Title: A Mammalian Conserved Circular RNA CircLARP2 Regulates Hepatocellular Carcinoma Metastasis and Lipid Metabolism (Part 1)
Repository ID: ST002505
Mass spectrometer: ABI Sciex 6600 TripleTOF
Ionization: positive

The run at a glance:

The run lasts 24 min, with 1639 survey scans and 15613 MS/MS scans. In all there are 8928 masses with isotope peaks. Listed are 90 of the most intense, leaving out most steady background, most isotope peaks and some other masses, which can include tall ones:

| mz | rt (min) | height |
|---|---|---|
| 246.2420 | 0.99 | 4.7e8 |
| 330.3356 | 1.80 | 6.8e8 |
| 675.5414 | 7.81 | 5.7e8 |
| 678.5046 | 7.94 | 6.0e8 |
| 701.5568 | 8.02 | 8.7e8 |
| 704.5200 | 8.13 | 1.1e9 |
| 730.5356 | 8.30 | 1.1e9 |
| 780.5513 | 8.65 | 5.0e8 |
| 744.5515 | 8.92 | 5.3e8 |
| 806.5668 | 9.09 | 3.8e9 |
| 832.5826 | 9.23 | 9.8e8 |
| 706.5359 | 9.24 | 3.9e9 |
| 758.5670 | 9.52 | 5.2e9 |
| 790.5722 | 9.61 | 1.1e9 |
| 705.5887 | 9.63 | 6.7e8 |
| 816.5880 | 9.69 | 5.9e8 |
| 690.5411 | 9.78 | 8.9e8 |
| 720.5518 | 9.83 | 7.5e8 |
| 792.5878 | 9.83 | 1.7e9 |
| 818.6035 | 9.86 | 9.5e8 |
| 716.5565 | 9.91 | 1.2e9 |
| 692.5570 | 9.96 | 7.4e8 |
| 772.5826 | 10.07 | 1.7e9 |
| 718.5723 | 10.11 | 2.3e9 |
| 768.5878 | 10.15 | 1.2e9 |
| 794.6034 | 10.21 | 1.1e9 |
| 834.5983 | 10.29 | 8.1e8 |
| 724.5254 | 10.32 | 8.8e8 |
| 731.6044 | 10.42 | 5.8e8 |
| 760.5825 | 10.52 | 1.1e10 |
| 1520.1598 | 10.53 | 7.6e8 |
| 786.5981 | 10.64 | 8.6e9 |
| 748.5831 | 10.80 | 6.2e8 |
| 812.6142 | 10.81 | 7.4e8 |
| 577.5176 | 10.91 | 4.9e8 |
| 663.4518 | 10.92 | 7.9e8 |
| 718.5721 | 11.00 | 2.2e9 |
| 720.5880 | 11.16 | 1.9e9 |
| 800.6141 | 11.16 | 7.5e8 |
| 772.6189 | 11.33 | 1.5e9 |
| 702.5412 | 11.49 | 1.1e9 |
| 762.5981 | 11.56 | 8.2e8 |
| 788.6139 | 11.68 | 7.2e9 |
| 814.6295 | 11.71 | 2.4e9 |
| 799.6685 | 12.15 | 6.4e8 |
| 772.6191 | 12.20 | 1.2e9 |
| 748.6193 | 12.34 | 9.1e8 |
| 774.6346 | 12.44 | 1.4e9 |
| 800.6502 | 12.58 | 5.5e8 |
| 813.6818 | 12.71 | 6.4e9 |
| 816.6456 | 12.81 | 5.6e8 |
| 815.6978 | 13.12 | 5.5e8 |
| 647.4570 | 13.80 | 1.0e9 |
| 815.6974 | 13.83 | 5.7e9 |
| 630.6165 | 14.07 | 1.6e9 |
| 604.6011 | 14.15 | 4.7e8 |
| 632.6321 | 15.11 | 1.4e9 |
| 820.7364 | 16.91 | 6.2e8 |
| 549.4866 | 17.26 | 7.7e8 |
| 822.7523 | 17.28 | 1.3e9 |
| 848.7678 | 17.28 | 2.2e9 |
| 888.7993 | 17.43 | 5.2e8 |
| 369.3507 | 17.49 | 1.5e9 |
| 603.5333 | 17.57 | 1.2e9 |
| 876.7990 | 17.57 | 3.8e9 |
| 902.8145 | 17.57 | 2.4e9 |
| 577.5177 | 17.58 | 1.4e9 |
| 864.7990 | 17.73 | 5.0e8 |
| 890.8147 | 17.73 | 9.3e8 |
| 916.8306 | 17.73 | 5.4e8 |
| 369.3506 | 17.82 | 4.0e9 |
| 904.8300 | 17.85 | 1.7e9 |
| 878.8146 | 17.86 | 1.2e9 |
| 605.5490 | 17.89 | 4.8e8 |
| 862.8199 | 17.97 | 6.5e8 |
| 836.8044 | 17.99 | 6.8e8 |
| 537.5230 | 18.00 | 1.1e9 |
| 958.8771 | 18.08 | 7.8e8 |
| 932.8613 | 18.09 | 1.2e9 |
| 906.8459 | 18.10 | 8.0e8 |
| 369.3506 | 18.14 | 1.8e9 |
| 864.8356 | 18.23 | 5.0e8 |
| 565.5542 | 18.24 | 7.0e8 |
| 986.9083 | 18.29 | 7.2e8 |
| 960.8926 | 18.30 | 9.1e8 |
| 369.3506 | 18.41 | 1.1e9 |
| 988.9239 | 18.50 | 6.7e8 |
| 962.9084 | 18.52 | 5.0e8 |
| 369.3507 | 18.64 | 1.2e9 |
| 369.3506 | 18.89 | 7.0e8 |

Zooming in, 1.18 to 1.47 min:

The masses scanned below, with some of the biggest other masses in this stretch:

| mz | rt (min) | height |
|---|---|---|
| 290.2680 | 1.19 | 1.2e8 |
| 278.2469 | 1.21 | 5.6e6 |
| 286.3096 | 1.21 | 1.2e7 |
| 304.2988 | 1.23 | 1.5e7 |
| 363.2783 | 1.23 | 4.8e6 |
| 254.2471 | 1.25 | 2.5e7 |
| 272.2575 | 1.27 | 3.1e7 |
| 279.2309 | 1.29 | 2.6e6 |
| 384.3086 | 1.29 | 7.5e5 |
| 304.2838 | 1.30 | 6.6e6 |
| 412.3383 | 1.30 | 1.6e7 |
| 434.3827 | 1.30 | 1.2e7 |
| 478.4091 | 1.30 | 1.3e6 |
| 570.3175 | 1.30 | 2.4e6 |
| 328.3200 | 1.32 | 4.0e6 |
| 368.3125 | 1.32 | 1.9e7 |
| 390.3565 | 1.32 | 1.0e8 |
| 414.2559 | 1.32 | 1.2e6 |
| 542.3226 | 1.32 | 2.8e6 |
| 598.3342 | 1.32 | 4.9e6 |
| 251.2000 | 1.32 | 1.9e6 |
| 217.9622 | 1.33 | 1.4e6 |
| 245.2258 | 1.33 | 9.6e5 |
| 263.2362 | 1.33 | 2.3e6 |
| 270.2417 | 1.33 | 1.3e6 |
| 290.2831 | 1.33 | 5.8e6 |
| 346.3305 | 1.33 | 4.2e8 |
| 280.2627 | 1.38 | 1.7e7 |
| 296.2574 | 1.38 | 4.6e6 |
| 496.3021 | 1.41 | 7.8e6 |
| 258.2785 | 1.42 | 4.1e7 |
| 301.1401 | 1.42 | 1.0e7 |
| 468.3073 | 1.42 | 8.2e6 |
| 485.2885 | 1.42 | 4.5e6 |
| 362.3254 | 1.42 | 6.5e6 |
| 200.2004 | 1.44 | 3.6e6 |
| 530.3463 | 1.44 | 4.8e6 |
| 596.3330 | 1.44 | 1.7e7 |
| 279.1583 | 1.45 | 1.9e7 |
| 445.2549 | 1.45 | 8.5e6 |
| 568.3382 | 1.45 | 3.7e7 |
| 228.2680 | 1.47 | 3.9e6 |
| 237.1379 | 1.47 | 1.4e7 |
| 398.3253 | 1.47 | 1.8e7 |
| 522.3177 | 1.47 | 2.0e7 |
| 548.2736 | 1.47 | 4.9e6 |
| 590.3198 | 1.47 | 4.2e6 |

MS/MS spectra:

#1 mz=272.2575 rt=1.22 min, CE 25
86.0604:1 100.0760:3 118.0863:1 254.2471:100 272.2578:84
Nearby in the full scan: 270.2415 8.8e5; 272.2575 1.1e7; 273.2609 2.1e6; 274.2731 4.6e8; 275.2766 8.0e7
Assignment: Ion formula C16H34NO2+; adduct and structure open. Possibly formed in the source. Estimated probability 1.00.
Assigned peaks:
  272.2578 precursor
  254.2471 C16H32NO+ (loss of H2O)

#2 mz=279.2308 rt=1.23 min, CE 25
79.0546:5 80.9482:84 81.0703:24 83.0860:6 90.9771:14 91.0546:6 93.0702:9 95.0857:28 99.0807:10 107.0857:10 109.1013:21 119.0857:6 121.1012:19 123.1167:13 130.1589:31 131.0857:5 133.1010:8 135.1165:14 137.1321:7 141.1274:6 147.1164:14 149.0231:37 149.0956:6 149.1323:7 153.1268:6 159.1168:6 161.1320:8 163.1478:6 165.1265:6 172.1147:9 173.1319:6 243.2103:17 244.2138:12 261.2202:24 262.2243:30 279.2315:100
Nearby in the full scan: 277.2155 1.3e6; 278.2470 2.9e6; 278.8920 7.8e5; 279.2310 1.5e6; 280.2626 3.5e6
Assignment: Ion formula C18H31O2+; adduct and structure open.

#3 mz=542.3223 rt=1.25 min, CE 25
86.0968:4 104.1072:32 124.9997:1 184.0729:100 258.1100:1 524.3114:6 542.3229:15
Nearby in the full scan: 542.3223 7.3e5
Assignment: [M+H]+ of LPC 20:5, C28H48NO7P (rule-based lipid annotation). Double-bond position and branching are not determined.
Assigned peaks:
  542.3229 precursor
  184.0729 C5H15NO4P+
  104.1072 C5H14NO+

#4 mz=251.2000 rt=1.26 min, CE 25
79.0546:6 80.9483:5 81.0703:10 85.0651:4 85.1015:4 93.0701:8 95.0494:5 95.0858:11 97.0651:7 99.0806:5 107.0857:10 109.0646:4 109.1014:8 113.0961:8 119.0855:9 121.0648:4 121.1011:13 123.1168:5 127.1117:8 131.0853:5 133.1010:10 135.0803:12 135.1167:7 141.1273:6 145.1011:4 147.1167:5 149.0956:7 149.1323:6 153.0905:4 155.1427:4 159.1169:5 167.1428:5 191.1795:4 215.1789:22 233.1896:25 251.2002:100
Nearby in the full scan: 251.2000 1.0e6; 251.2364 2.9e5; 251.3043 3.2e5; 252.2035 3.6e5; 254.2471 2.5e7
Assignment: Ion formula C16H27O2+; adduct and structure open. Estimated probability 1.00.
Assigned peaks:
  251.2002 precursor
  233.1896 C16H25O+ (loss of H2O)
  215.1789 C16H23+ (loss of 2 H2O)
  191.1795 C14H23+ (loss of C2H4O2)
  167.1428 C11H19O+ (loss of C5H8O)
  155.1427 C10H19O+ (loss of C6H8O)
  153.0905 C9H13O2+ (loss of C7H14)
  149.1323 C11H17+ (loss of C5H10O2)
  149.0956 C10H13O+ (loss of C6H14O)
  147.1167 C11H15+ (loss of C5H12O2)
  141.1273 C9H17O+ (loss of C7H10O)
  135.1167 C10H15+ (loss of C6H12O2)
  135.0803 C9H11O+ (loss of C7H16O)
  133.1010 C10H13+ (loss of C6H14O2)
  131.0853 C10H11+
  127.1117 C8H15O+ (loss of C8H12O)
  123.1168 C9H15+ (loss of C7H12O2)
  121.1011 C9H13+ (loss of C7H14O2)
  121.0648 C8H9O+ (loss of C8H18O)
  119.0855 C9H11+ (loss of C7H16O2)
  113.0961 C7H13O+ (loss of C9H14O)
  109.1014 C8H13+ (loss of C8H14O2)
  109.0646 C7H9O+ (loss of C9H18O)
  107.0857 C8H11+ (loss of C8H16O2)
  99.0806 C6H11O+ (loss of C10H16O)
  97.0651 C6H9O+ (loss of C10H18O)
  95.0858 C7H11+ (loss of C9H16O2)
  95.0494 C6H7O+ (loss of C10H20O)
  93.0701 C7H9+ (loss of C9H18O2)
  85.1015 C6H13+ (loss of C10H14O2)
  85.0651 C5H9O+ (loss of C11H18O)
  81.0703 C6H9+ (loss of C10H18O2)
  79.0546 C6H7+ (loss of C10H20O2)

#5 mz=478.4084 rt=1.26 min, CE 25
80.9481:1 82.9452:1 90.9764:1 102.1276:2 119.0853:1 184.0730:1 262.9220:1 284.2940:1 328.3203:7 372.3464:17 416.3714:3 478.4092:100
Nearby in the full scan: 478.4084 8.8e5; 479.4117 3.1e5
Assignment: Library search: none. No formula scored well. Fragments with one fitting formula: 102.1276 C6H16N+.

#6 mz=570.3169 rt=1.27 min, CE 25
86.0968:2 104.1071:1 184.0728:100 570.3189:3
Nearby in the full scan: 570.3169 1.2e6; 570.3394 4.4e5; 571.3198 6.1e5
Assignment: Ion formula probably C29H49NO8P+.
Assigned peaks:
  570.3189 precursor
  184.0728 C5H15NO4P+

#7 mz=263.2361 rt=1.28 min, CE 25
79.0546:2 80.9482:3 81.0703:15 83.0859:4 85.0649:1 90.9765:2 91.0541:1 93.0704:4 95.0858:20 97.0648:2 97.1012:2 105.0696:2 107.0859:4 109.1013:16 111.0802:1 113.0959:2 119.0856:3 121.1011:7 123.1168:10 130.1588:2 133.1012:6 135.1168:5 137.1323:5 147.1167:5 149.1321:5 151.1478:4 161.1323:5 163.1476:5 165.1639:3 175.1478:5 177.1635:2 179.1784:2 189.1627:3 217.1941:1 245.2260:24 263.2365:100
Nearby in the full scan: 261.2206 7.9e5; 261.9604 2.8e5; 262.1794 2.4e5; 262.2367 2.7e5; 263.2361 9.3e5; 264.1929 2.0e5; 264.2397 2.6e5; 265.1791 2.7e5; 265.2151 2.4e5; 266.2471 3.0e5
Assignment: Ion formula C18H31O+; adduct and structure open. Estimated probability 1.00.
Assigned peaks:
  263.2365 precursor
  245.2260 C18H29+ (loss of H2O)
  177.1635 C13H21+ (loss of C5H10O)
  175.1478 C13H19+ (loss of C5H12O)
  165.1639 C12H21+ (loss of C6H10O)
  163.1476 C12H19+ (loss of C6H12O)
  161.1323 C12H17+ (loss of C6H14O)
  151.1478 C11H19+ (loss of C7H12O)
  149.1321 C11H17+ (loss of C7H14O)
  147.1167 C11H15+ (loss of C7H16O)
  137.1323 C10H17+ (loss of C8H14O)
  135.1168 C10H15+ (loss of C8H16O)
  133.1012 C10H13+ (loss of C8H18O)
  123.1168 C9H15+ (loss of C9H16O)
  121.1011 C9H13+ (loss of C9H18O)
  119.0856 C9H11+ (loss of C9H20O)
  113.0959 C7H13O+ (loss of C11H18)
  111.0802 C7H11O+ (loss of C11H20)
  109.1013 C8H13+ (loss of C10H18O)
  107.0859 C8H11+ (loss of C10H20O)
  105.0696 C8H9+ (loss of C10H22O)
  97.1012 C7H13+ (loss of C11H18O)
  97.0648 C6H9O+ (loss of C12H22)
  95.0858 C7H11+ (loss of C11H20O)
  93.0704 C7H9+ (loss of C11H22O)
  91.0541 C7H7+ (loss of C11H24O)
  85.0649 C5H9O+ (loss of C13H22)
  83.0859 C6H11+ (loss of C12H20O)
  81.0703 C6H9+ (loss of C12H22O)
  79.0546 C6H7+ (loss of C12H24O)

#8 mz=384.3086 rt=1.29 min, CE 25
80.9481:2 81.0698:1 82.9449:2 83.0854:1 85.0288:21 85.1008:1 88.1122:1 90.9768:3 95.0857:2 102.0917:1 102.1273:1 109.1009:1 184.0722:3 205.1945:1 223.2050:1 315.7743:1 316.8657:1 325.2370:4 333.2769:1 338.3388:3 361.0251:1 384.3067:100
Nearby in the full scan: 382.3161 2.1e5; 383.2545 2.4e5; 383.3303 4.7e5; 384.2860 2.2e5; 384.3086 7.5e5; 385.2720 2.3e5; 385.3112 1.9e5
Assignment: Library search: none. No formula scored well. Losses from the precursor: C3H9N to 325.2370. Fragments with one fitting formula: 95.0857 C7H11+, 88.1122 C5H14N+, 85.0288 C4H5O2+, 81.0698 C6H9+.

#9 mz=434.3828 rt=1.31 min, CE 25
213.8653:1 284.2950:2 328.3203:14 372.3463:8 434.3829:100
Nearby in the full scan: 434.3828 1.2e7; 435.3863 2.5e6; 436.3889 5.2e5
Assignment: Likely formula C24H51NO5 ([M+H]+, ion C24H52NO5+). Estimated probability 0.95.
Assigned peaks:
  434.3829 precursor
  372.3463 C22H46NO3+ (loss of C2H6O2)
  328.3203 C20H42NO2+ (loss of C4H10O3)
  284.2950 C18H38NO+ (loss of C6H14O4)
Possible structures for C24H51NO5 [M+H]+ (probability):
  CCCCCCCCCCCCCCN(CCOCCO)CCOCCOCCO (in silico) 0.21
  other 0.79

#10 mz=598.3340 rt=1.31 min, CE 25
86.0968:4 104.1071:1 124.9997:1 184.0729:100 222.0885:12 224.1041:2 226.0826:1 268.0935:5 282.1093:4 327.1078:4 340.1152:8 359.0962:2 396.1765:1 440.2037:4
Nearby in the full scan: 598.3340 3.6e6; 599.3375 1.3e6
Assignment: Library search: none. Ranked ion formulas (unconfirmed): C32H49NNaO8+, score 0.50. If right, neutral C32H49NO8, [M+Na]+. If C32H49NNaO8+: peaks explained: 340.1152 C17H19NNaO5+, 282.1093 C15H17NNaO3+, 222.0885 C13H13NNaO+, 86.0968 C5H12N+.

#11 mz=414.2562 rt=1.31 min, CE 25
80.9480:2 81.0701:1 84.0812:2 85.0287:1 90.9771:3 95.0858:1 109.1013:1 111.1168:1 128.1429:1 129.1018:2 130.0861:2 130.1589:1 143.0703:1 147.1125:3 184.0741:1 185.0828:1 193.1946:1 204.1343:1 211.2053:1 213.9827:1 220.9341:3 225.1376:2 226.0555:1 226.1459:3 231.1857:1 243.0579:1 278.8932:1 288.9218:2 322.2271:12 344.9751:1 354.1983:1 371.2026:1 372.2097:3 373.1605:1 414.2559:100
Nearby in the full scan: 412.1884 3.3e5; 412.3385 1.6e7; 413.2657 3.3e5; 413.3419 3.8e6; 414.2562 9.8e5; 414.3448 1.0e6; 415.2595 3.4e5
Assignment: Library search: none. Ranked ion formulas (unconfirmed): C24H36N3OS+, score 0.13. Fragments with one fitting formula: 147.1125 C6H15N2O2+, 130.1589 C8H20N+, 130.0861 C6H12NO2+, 95.0858 C7H11+, 84.0812 C5H10N+. The spectrum may be mixed.

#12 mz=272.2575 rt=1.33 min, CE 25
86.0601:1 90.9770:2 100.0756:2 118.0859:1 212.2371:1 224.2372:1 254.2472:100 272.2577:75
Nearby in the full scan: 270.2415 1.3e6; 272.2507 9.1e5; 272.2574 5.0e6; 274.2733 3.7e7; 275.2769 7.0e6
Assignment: Likely formula C16H33NO2 ([M+H]+, ion C16H34NO2+). Estimated probability 0.80.
Assigned peaks:
  272.2577 precursor
  254.2472 C16H32NO+ (loss of H2O)
Possible structures for C16H33NO2 [M+H]+ (probability):
  CCCCCCCCCCCCN1CCOC(O)C1 (in silico) 0.11
  other 0.89

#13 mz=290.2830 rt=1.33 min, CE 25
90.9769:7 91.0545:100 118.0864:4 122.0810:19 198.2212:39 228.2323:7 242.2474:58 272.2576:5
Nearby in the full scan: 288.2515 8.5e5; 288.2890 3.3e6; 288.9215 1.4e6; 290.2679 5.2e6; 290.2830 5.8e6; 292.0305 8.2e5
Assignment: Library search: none. No formula scored well. Fragments with one fitting formula: 91.0545 C7H7+.

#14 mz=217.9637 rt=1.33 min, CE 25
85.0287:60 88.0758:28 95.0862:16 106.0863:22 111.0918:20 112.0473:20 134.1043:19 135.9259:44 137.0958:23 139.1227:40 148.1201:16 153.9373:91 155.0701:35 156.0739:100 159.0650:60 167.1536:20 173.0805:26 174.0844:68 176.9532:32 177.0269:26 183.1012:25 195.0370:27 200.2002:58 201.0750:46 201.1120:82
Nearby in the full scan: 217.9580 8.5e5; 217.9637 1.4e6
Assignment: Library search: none. No formula scored well.

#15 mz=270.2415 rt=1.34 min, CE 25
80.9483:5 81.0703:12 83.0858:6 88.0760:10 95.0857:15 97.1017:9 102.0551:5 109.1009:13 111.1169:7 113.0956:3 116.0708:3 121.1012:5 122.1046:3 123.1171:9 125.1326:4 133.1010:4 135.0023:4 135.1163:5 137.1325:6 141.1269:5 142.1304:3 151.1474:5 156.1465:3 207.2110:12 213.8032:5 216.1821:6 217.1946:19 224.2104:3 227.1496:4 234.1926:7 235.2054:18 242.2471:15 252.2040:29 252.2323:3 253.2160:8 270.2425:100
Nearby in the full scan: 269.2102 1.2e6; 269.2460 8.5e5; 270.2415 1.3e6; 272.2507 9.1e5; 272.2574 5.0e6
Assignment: Ion formula C16H32NO2+; adduct and structure open. Estimated probability 0.97.
Assigned peaks:
  270.2425 precursor
  253.2160 C16H29O2+ (loss of NH3)
  252.2323 C16H30NO+ (loss of H2O)
  242.2471 C15H32NO+ (loss of CO)
  235.2054 C16H27O+ (loss of H2O + NH3)
  217.1946 C16H25+ (loss of 2 H2O + NH3)
  207.2110 C15H27+ (loss of CH5NO2)
  151.1474 C11H19+ (loss of C5H13NO2)
  141.1269 C9H17O+ (loss of C7H15NO)
  137.1325 C10H17+ (loss of C6H15NO2)
  135.1163 C10H15+
  133.1010 C10H13+
  125.1326 C9H17+ (loss of C7H15NO2)
  123.1171 C9H15+ (loss of C7H17NO2)
  121.1012 C9H13+
  116.0708 C5H10NO2+ (loss of C11H22)
  113.0956 C7H13O+ (loss of C9H19NO)
  111.1169 C8H15+ (loss of C8H17NO2)
  109.1009 C8H13+ (loss of C8H19NO2)
  102.0551 C4H8NO2+ (loss of C12H24)
  97.1017 C7H13+ (loss of C9H19NO2)
  95.0857 C7H11+ (loss of C9H21NO2)
  88.0760 C4H10NO+ (loss of C12H22O)
  83.0858 C6H11+ (loss of C10H21NO2)
  81.0703 C6H9+ (loss of C10H23NO2)

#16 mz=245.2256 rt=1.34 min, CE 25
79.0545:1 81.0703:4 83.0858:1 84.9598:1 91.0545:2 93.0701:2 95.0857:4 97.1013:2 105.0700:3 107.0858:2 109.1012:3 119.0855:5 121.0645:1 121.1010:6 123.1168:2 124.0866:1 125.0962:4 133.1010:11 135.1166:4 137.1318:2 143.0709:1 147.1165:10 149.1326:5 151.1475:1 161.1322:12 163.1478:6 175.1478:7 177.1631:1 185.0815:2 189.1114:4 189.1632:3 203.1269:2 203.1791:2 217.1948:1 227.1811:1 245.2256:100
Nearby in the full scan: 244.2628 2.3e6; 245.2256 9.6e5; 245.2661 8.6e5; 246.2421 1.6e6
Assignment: Elutes with scan 7, which has this ion among its fragments, so it may be a piece formed before the scan. From this scan alone: Ion formula C18H29+; adduct and structure open. Estimated probability 1.00.
Assigned peaks:
  245.2256 precursor
  217.1948 C16H25+ (loss of C2H4)
  203.1791 C15H23+ (loss of C3H6)
  189.1632 C14H21+ (loss of C4H8)
  177.1631 C13H21+ (loss of C5H8)
  175.1478 C13H19+ (loss of C5H10)
  163.1478 C12H19+ (loss of C6H10)
  161.1322 C12H17+ (loss of C6H12)
  151.1475 C11H19+ (loss of C7H10)
  149.1326 C11H17+ (loss of C7H12)
  147.1165 C11H15+ (loss of C7H14)
  137.1318 C10H17+ (loss of C8H12)
  135.1166 C10H15+ (loss of C8H14)
  133.1010 C10H13+ (loss of C8H16)
  123.1168 C9H15+ (loss of C9H14)
  121.1010 C9H13+ (loss of C9H16)
  119.0855 C9H11+ (loss of C9H18)
  109.1012 C8H13+ (loss of C10H16)
  107.0858 C8H11+ (loss of C10H18)
  105.0700 C8H9+ (loss of C10H20)
  97.1013 C7H13+ (loss of C11H16)
  95.0857 C7H11+ (loss of C11H18)
  93.0701 C7H9+ (loss of C11H20)
  91.0545 C7H7+ (loss of C11H22)
  83.0858 C6H11+ (loss of C12H18)
  81.0703 C6H9+ (loss of C12H20)
  79.0545 C6H7+ (loss of C12H22)

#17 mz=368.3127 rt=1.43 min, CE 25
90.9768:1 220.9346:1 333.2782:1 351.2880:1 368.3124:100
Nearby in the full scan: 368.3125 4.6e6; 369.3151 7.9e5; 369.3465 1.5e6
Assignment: Ion formula C20H43NNaO3+; adduct and structure open. This ion alone may not settle the call.

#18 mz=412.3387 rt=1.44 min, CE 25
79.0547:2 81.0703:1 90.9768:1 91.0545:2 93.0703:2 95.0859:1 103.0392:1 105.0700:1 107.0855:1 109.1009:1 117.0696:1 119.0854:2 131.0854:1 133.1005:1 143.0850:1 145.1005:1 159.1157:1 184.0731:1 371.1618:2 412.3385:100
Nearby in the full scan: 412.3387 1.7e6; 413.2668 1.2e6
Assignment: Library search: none. No formula scored well. Fragments with one fitting formula: 131.0854 C10H11+, 119.0854 C9H11+, 117.0696 C9H9+, 109.1009 C8H13+, 107.0855 C8H11+, 105.0700 C8H9+, 103.0392 C4H7O3+, 95.0859 C7H11+, 93.0703 C7H9+, 91.0545 C7H7+, 81.0703 C6H9+, 79.0547 C6H7+.

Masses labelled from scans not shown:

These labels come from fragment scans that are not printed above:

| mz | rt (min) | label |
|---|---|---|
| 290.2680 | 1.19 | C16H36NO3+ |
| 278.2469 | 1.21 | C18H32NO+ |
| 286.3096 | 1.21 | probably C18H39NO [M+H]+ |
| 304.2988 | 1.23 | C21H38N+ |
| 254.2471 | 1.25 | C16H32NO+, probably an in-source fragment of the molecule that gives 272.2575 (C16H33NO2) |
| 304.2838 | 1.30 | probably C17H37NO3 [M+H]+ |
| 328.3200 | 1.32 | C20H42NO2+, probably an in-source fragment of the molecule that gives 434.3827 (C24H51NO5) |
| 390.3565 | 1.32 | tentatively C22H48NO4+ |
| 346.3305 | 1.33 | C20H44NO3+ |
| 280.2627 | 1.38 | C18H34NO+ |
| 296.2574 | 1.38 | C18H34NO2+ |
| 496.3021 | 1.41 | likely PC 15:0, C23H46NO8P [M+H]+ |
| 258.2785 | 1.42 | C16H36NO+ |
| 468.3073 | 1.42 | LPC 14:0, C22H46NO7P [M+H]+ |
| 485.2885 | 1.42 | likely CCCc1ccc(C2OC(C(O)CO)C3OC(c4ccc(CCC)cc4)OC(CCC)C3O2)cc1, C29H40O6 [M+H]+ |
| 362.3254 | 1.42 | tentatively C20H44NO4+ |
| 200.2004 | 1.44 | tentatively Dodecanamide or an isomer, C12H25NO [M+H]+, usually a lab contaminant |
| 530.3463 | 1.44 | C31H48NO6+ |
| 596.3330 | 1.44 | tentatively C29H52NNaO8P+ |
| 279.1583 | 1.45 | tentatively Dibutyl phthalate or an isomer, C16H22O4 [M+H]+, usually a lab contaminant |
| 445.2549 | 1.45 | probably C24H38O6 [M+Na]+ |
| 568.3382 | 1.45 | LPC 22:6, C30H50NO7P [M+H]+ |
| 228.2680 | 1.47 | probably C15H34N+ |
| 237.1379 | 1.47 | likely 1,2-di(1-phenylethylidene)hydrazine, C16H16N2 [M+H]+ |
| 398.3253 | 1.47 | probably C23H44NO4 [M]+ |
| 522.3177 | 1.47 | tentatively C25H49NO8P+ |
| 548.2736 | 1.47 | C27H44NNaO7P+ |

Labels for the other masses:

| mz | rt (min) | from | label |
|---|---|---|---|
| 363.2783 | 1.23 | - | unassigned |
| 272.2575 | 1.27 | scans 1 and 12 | probably C16H33NO2 [M+H]+ |
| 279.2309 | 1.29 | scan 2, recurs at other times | probably C18H31O2+ (perhaps background, or a peak's tail) |
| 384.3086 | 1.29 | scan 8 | unassigned |
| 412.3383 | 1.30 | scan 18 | unassigned |
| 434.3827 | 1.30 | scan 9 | probably C24H51NO5 [M+H]+ |
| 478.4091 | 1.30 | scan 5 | unassigned |
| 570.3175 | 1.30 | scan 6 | tentatively C29H49NO8P+ |
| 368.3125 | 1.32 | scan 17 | probably C20H43NNaO3+ |
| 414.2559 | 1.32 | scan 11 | unassigned |
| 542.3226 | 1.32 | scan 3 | LPC 20:5, C28H48NO7P [M+H]+ |
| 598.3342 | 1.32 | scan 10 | unassigned |
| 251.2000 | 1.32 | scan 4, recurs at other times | C16H27O2+ (perhaps background, or a peak's tail) |
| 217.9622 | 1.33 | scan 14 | unassigned |
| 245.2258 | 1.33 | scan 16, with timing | C18H29+, probably an in-source fragment of the molecule that gives 263.2362 (C18H31O+) |
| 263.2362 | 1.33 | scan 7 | C18H31O+ |
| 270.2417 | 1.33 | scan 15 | C16H32NO2+ |
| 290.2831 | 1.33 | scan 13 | unassigned |
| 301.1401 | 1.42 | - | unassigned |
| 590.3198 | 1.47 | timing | probably [M+Na]+ of the molecule that gives 568.3382 (LPC 22:6) |

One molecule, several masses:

- At 1.27 min, 2 masses probably come from one molecule, C16H33NO2: 272.2575 [M+H]+ and 254.2471 fragment.
- At 1.30 min, 2 masses probably come from one molecule, C24H51NO5: 434.3827 [M+H]+ and 328.3200 fragment.
- At 1.45 min, 2 masses probably come from one molecule, LPC 22:6 (C30H50NO7P): 568.3382 [M+H]+ and 590.3198 [M+Na]+.